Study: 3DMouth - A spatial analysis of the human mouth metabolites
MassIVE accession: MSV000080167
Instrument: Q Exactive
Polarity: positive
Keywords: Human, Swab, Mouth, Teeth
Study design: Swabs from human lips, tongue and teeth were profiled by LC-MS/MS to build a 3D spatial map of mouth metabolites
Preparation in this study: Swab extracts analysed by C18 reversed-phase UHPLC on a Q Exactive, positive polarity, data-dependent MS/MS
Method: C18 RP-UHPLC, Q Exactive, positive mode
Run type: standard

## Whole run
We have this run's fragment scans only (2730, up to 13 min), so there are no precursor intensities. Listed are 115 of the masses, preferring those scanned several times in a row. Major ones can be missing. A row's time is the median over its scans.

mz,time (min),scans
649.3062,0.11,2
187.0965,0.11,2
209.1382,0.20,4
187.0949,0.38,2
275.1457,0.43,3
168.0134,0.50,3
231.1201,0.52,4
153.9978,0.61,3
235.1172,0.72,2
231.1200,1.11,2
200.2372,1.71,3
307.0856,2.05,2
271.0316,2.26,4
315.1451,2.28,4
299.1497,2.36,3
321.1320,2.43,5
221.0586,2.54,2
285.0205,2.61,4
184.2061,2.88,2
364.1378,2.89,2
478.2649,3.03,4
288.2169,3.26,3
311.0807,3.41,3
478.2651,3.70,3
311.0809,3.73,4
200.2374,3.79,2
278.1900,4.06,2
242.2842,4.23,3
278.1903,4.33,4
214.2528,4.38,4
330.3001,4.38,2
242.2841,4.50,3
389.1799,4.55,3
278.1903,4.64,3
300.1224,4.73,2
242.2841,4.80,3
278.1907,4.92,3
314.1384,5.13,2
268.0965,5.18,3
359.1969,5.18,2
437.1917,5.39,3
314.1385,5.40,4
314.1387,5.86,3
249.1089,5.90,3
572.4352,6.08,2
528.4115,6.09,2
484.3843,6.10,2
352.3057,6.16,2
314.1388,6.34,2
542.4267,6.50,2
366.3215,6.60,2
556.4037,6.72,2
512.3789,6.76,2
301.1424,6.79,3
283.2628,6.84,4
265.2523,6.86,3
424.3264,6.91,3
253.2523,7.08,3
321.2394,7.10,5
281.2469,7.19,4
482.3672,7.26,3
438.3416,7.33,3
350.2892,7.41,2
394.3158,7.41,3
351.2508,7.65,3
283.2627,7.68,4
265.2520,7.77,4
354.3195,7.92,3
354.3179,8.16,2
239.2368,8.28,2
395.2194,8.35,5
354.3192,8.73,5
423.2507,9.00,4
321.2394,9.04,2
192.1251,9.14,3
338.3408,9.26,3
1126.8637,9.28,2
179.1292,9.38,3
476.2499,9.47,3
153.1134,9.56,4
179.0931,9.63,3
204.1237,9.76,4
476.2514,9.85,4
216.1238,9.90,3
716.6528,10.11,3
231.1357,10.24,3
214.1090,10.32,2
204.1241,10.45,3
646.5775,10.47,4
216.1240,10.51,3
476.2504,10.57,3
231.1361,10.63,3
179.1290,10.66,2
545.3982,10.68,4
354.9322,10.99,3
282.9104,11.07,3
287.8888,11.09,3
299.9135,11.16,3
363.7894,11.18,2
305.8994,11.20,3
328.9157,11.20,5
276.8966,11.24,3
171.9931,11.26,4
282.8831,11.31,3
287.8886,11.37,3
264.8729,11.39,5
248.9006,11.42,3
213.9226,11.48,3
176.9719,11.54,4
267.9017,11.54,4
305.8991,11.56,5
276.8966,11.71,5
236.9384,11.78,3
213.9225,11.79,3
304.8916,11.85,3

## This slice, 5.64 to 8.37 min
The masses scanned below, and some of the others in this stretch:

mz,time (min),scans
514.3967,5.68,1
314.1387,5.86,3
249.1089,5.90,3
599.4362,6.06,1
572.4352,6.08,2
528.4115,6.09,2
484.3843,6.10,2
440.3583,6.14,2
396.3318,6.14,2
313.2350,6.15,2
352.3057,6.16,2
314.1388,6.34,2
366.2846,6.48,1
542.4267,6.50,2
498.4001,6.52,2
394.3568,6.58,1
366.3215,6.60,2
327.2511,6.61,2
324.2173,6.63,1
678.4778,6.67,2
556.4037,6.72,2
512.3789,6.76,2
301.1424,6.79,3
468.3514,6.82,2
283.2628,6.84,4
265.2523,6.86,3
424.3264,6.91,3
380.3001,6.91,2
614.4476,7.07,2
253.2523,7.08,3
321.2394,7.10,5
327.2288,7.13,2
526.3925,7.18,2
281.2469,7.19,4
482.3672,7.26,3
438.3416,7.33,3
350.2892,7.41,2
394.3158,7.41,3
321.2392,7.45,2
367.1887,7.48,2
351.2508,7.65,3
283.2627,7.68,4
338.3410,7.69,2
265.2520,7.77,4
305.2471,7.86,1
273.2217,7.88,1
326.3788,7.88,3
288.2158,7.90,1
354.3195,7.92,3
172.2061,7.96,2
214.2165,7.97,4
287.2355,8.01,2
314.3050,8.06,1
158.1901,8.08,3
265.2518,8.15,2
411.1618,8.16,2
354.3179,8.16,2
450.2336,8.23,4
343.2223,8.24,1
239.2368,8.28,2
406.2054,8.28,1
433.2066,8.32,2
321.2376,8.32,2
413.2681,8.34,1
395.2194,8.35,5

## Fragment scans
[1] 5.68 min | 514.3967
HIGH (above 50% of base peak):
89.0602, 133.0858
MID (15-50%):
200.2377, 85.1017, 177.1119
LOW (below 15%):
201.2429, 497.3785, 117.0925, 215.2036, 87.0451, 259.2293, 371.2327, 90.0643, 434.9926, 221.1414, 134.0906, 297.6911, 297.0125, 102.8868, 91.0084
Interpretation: The ion is C25H56NO9+. Likely class: Organooxygen compounds.
Fragment ions:
- 215.2036 C13H27O2+
- 200.2377 C13H30N+
- 177.1119 C8H17O4+
- 133.0858 C6H13O3+
- 117.0925 C6H13O2+
- 89.0602 C4H9O2+
- 87.0451 C4H7O2+
- 85.1017 C6H13+

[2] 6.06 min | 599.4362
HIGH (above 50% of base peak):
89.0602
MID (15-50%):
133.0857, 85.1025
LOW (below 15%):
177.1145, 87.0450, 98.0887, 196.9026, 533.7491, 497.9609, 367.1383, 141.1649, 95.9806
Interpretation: [M+H]+ of C30H62O11; a weak lead is CCCCCCCCCCOCCOCCOCCOCCOCCOCCOCCOCCOCCOCCO or something close to it. Likely class: Organooxygen compounds. This scan alone may not settle the call.
Fragment ions:
- 177.1145 C8H17O4+
- 133.0857 C6H13O3+
- 89.0602 C4H9O2+
- 85.1025 C6H13+

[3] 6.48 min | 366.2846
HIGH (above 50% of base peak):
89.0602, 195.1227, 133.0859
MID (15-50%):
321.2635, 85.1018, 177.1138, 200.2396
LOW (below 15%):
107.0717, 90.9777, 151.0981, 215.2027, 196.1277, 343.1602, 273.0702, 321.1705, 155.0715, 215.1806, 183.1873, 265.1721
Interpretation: Ion C18H40NO6+, likely [M+NH4]+ of C18H36O6; structure open. Likely class: Carboxylic acids and derivatives.
Fragment ions:
- 321.2635 C17H37O5+
- 215.2027 C13H27O2+
- 200.2396 C13H30N+
- 195.1227 C8H19O5+
- 177.1138 C8H17O4+
- 151.0981 C6H15O4+
- 133.0859 C6H13O3+
- 107.0717 C4H11O3+
- 89.0602 C4H9O2+
- 85.1018 C6H13+

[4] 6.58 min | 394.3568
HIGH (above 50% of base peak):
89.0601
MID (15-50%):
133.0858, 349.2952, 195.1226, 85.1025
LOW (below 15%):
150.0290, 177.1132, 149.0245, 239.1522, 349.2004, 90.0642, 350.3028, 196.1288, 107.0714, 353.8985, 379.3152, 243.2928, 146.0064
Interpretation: Ion C21H48NO5+, likely [M+NH4]+ of C21H44O5; structure open. Likely class: Organooxygen compounds.
Fragment ions:
- 349.2952 C19H41O5+
- 195.1226 C8H19O5+
- 85.1025 C6H13+
Candidates for C21H44O5 [M+NH4]+, with the chance of each:
- 2-[2-[2-(2-tridecoxyethoxy)ethoxy]ethoxy]ethanol, CCCCCCCCCCCCCOCCOCCOCCOCCO, p=49%
- something else, p=51%

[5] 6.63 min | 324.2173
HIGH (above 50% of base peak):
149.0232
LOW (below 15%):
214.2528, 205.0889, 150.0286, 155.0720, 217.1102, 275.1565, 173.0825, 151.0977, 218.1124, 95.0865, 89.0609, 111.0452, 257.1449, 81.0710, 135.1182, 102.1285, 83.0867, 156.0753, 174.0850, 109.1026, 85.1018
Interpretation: Ion C18H30NO4+, likely [M+NH4]+ of C18H26O4; structure open. Likely class: Benzene and substituted derivatives.
Fragment ions:
- 173.0825 C8H13O4+
- 155.0720 C8H11O3+
- 151.0977 C6H15O4+
- 149.0232 C8H5O3+

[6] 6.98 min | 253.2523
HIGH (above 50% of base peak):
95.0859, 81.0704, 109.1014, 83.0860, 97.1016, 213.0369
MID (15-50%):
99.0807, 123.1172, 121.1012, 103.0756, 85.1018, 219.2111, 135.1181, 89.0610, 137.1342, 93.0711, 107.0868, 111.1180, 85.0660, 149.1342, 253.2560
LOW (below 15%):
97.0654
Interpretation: The ion is C17H33O+.
Fragment ions:
- 253.2560 precursor
- 219.2111 C16H27+
- 137.1342 C10H17+
- 135.1181 C10H15+
- 123.1172 C9H15+
- 121.1012 C9H13+
- 111.1180 C8H15+
- 109.1014 C8H13+
- 107.0868 C8H11+
- 99.0807 C6H11O+
- 97.1016 C7H13+
- 97.0654 C6H9O+
- 95.0859 C7H11+
- 93.0711 C7H9+
- 85.1018 C6H13+
- 85.0660 C5H9O+
- 83.0860 C6H11+
- 81.0704 C6H9+

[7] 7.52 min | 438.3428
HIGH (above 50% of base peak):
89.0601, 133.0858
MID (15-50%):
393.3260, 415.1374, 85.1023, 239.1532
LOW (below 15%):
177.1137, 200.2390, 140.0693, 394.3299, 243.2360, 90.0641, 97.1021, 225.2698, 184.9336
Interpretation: Ion formula probably C22H48NO7+. This spectrum alone may not be enough to confirm it.
Fragment ions:
- 393.3260 C21H45O6+
- 200.2390 C13H30N+
- 177.1137 C8H17O4+
- 133.0858 C6H13O3+
- 97.1021 C7H13+
- 89.0601 C4H9O2+
- 85.1023 C6H13+

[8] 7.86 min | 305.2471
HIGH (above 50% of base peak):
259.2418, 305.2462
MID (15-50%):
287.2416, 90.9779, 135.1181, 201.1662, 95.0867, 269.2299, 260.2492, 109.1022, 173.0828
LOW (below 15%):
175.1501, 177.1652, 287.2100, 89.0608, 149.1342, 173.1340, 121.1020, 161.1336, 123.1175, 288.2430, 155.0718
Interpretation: The ion is C20H33O2+.
Fragment ions:
- 305.2462 precursor
- 269.2299 C20H29+
- 259.2418 C19H31+
- 201.1662 C15H21+
- 177.1652 C13H21+
- 175.1501 C13H19+
- 173.1340 C13H17+
- 161.1336 C12H17+
- 149.1342 C11H17+
- 135.1181 C10H15+
- 123.1175 C9H15+
- 121.1020 C9H13+
- 109.1022 C8H13+
- 95.0867 C7H11+

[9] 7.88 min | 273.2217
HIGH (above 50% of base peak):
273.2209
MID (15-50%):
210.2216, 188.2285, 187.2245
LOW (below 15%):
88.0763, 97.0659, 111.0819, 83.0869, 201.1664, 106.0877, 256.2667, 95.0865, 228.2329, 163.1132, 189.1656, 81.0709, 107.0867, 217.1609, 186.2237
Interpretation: Ion formula probably C19H29O+.

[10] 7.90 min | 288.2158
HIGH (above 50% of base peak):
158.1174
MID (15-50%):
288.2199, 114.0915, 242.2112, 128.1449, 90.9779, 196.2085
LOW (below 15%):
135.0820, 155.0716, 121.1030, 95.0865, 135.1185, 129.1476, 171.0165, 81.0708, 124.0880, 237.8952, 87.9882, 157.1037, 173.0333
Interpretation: Losses from the precursor: CH2O2 to 242.2112. Candidate ion formulas, none certain: C15H30NO4+ 0.80. If right, neutral C15H29NO4, [M+H]+. Assuming C15H30NO4+: assigned product ions: 242.2112 C14H28NO2+, 196.2085 C13H26N+, 158.1174 C8H16NO2+, 155.0716 C8H11O3+, 135.0820 C9H11O+, 128.1449 C8H18N+, 121.1030 C9H13+, 114.0915 C6H12NO+, 95.0865 C7H11+.

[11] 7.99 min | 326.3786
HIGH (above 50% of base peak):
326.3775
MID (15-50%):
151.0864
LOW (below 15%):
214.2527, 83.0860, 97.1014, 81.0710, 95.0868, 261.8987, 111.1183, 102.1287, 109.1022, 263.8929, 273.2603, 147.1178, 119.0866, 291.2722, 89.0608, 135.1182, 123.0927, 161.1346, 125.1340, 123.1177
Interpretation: Ion formula probably C22H48N+. This spectrum alone may not be enough to confirm it.

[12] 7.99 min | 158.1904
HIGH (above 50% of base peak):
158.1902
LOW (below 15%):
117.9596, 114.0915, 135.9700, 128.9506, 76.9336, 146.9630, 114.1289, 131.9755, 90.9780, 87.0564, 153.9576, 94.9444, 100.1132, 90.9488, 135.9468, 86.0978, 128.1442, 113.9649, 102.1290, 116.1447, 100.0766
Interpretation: Likely inorganic or metal-containing ion. This scan alone may not settle the call.

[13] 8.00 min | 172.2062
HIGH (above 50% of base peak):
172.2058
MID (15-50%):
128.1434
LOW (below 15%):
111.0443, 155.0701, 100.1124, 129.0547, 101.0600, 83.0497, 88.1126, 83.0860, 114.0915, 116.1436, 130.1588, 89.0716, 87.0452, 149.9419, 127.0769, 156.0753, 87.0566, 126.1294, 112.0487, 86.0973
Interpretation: Ion formula probably C11H26N+. This spectrum alone may not be enough to confirm it.
Fragment ions:
- 172.2058 precursor
- 130.1588 C8H20N+
- 128.1434 C8H18N+
- 116.1436 C7H18N+
- 100.1124 C6H14N+
- 88.1126 C5H14N+
- 83.0860 C6H11+

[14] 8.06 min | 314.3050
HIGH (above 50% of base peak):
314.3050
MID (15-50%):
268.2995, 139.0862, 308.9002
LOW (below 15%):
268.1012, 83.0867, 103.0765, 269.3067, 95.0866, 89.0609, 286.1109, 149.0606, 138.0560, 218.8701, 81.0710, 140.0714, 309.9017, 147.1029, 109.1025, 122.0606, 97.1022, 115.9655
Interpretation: Ion formula probably C19H40NO2+. This ion alone may not settle the call.
Fragment ions:
- 314.3050 precursor
- 268.2995 C18H38N+
- 109.1025 C8H13+
- 103.0765 C5H11O2+
- 97.1022 C7H13+
- 95.0866 C7H11+
- 83.0867 C6H11+
- 81.0710 C6H9+

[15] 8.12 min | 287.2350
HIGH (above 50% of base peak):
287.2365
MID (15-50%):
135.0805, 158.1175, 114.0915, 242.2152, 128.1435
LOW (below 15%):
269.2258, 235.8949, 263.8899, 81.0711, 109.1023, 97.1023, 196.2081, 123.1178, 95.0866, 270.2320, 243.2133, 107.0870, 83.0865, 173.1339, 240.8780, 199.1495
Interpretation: Ion formula probably C20H31O+.

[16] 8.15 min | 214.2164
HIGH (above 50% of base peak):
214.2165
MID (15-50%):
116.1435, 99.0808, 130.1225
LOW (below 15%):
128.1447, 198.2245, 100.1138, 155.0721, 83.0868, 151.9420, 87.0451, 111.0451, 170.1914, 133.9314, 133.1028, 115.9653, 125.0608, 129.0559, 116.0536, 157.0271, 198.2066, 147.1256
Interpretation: Ion C13H28NO+, likely [M+H]+ of C13H27NO; structure open. This scan alone may not settle the call.
Fragment ions:
- 214.2165 precursor
- 170.1914 C11H24N+
- 130.1225 C7H16NO+
- 128.1447 C8H18N+
- 116.1435 C7H18N+
- 100.1138 C6H14N+
- 99.0808 C6H11O+
- 83.0868 C6H11+

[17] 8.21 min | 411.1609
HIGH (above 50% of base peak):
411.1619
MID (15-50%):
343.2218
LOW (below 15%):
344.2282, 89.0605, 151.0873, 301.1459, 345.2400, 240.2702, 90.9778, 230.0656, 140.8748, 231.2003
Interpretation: Ion formula probably C18H28NaO9+. This ion alone may not settle the call.

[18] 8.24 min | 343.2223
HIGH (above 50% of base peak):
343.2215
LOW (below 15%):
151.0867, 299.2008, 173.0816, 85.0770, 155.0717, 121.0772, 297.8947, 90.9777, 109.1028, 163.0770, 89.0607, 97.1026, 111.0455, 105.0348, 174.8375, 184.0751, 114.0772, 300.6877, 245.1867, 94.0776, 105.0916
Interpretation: Low-mass fragments fit 109.1028 C8H13+, 105.0916 C5H13O2+, 97.1026 C7H13+, 89.0607 C4H9O2+, 85.0770 C4H9N2+. Candidate ion formulas, none certain: C17H31N2O5+ 0.30.

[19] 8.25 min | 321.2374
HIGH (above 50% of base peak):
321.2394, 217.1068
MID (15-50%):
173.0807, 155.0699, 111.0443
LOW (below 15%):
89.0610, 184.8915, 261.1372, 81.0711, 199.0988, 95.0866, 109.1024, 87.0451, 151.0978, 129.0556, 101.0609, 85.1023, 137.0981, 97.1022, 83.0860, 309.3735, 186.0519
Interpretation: Ion formula probably C18H34NaO3+. This scan alone may not settle the call.

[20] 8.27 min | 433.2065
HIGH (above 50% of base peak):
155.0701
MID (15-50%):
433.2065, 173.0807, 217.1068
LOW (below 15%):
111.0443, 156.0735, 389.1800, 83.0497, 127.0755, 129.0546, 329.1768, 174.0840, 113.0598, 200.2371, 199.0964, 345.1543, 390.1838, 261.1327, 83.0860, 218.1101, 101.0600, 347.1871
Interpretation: Tentatively 1,4,7,14,17,20-hexaoxacyclohexacosane-8,13,21,26-tetrone, O=C1CCCCC(=O)OCCOCCOC(=O)CCCCC(=O)OCCOCCO1 (C20H32O10, [M+H]+).
Fragment ions:
- 433.2065 precursor
- 389.1800 C18H29O9+
- 217.1068 C10H17O5+
- 173.0807 C8H13O4+
- 155.0701 C8H11O3+
- 129.0546 C6H9O3+
- 127.0755 C7H11O2+
- 111.0443 C6H7O2+
- 83.0497 C5H7O+
Candidates for C20H32O10 [M+H]+, with the chance of each:
- 1,4,7,14,17,20-hexaoxacyclohexacosane-8,13,21,26-tetrone, O=C1CCCCC(=O)OCCOCCOC(=O)CCCCC(=O)OCCOCCO1, p=67%
- something else, p=33%

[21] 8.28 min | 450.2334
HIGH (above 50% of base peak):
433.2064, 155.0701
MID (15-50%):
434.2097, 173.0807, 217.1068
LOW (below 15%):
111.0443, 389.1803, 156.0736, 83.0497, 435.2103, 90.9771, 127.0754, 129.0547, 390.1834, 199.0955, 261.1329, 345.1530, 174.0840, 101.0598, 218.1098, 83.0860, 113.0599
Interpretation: Likely 1,4,7,14,17,20-hexaoxacyclohexacosane-8,13,21,26-tetrone, O=C1CCCCC(=O)OCCOCCOC(=O)CCCCC(=O)OCCOCCO1 (C20H32O10, [M+NH4]+). Likely class: Carboxylic acids and derivatives.
Fragment ions:
- 433.2064 C20H33O10+
- 389.1803 C18H29O9+
- 217.1068 C10H17O5+
- 173.0807 C8H13O4+
- 155.0701 C8H11O3+
- 127.0754 C7H11O2+
- 111.0443 C6H7O2+
- 83.0497 C5H7O+
Candidates for C20H32O10 [M+NH4]+, with the chance of each:
- 1,4,7,14,17,20-hexaoxacyclohexacosane-8,13,21,26-tetrone, O=C1CCCCC(=O)OCCOCCOC(=O)CCCCC(=O)OCCOCCO1, p=74%
- something else, p=26%

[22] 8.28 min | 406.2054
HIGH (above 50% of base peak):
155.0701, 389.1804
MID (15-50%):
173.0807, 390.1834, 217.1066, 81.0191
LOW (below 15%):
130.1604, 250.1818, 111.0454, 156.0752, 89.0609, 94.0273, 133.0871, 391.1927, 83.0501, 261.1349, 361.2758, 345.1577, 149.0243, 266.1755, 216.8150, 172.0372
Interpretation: [M+NH4]+ of C18H28O9; a weak lead is 1,4,7,14,17-pentaoxacyclotricosane-8,13,18,23-tetrone, O=C1CCCCC(=O)OCCOC(=O)CCCCC(=O)OCCOCCO1 or something close to it.
Fragment ions:
- 389.1804 C18H29O9+
- 250.1818 C15H24NO2+
- 217.1066 C10H17O5+
- 173.0807 C8H13O4+
- 155.0701 C8H11O3+
- 111.0454 C6H7O2+
- 89.0609 C4H9O2+
Candidates for C18H28O9 [M+NH4]+, with the chance of each:
- 1,4,7,14,17-pentaoxacyclotricosane-8,13,18,23-tetrone, O=C1CCCCC(=O)OCCOC(=O)CCCCC(=O)OCCOCCO1, p=36%
- something else, p=64%

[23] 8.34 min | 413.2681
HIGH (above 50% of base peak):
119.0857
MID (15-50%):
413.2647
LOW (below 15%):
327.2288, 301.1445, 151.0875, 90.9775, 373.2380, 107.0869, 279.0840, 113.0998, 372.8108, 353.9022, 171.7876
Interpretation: Ion C24H38NaO4+, likely [M+Na]+ of C24H38O4; structure open. Likely class: Benzene and substituted derivatives.
Fragment ions:
- 413.2647 precursor
- 327.2288 C20H32NaO2+
- 119.0857 C9H11+

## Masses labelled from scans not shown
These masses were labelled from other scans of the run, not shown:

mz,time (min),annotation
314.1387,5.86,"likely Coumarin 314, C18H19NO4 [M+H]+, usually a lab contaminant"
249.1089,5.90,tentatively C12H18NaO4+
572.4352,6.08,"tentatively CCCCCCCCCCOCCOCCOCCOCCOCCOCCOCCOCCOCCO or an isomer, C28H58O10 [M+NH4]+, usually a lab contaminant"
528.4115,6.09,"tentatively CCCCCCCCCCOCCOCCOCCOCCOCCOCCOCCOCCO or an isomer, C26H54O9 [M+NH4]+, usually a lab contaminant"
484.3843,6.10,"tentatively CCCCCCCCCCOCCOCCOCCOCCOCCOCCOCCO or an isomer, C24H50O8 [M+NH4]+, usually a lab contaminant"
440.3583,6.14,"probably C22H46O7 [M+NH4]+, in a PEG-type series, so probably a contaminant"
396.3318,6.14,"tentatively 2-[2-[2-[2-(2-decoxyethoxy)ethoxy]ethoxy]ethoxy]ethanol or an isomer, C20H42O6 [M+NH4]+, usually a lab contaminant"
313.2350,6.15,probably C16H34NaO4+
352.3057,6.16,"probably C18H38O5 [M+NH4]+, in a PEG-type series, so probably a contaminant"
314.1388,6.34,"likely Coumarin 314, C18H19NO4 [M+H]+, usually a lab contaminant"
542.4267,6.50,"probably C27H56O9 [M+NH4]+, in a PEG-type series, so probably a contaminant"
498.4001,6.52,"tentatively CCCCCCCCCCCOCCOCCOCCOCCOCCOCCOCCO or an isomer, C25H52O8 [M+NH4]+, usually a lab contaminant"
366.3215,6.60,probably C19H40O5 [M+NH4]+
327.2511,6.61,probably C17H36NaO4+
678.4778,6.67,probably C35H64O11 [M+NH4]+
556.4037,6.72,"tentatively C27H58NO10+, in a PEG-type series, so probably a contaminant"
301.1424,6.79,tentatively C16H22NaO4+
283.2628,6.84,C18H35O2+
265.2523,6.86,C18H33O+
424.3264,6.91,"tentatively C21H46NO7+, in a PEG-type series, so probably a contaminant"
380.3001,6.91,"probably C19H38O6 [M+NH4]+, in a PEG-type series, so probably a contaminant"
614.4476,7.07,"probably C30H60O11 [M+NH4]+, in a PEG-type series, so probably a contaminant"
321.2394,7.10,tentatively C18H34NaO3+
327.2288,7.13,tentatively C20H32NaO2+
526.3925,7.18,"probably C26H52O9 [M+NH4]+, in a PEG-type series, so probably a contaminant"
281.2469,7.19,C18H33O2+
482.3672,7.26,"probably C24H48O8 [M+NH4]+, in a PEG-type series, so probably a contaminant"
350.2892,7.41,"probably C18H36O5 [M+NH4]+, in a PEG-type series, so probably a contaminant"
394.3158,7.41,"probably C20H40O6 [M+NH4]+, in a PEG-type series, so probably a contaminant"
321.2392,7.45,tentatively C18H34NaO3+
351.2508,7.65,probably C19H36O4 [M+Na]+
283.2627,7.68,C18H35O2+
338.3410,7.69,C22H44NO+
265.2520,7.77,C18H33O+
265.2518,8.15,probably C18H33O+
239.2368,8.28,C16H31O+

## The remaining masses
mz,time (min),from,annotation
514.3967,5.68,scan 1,C25H56NO9+
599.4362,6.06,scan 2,"tentatively CCCCCCCCCCOCCOCCOCCOCCOCCOCCOCCOCCOCCOCCO or an isomer, C30H62O11 [M+H]+, usually a lab contaminant"
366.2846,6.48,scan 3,probably C18H36O6 [M+NH4]+
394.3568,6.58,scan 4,probably C21H44O5 [M+NH4]+
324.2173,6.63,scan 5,probably C18H26O4 [M+NH4]+
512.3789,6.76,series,"probably a PEG-type polymer or detergent, in a series 44.026 Da apart in neutral mass"
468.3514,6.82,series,"probably a PEG-type polymer or detergent, in a series 44.026 Da apart in neutral mass"
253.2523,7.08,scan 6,C17H33O+
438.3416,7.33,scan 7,"tentatively C22H48NO7+, in a PEG-type series, so probably a contaminant"
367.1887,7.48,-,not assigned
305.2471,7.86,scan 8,C20H33O2+
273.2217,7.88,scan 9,tentatively C19H29O+
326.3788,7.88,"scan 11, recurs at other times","tentatively C22H48N+ (perhaps background, or a peak's tail)"
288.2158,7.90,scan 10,not assigned
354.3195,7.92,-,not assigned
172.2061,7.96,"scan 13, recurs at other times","tentatively C11H26N+ (perhaps background, or a peak's tail)"
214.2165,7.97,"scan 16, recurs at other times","probably C13H27NO [M+H]+ (perhaps background, or a peak's tail)"
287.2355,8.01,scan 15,tentatively C20H31O+
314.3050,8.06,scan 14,tentatively C19H40NO2+
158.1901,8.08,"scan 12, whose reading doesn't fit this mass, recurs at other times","not assigned (perhaps background, or a peak's tail)"
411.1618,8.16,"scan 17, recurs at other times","tentatively C18H28NaO9+ (perhaps background, or a peak's tail)"
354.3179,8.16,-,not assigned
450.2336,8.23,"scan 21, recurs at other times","likely 1,4,7,14,17,20-hexaoxacyclohexacosane-8,13,21,26-tetrone, C20H32O10 [M+NH4]+, usually a lab contaminant (perhaps background, or a peak's tail)"
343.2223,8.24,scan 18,not assigned
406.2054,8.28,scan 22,"tentatively 1,4,7,14,17-pentaoxacyclotricosane-8,13,18,23-tetrone or an isomer, C18H28O9 [M+NH4]+, usually a lab contaminant"
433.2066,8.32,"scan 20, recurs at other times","tentatively 1,4,7,14,17,20-hexaoxacyclohexacosane-8,13,21,26-tetrone, C20H32O10 [M+H]+, usually a lab contaminant (perhaps background, or a peak's tail)"
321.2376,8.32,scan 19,tentatively C18H34NaO3+
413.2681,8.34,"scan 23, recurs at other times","probably C24H38O4 [M+Na]+ (perhaps background, or a peak's tail)"
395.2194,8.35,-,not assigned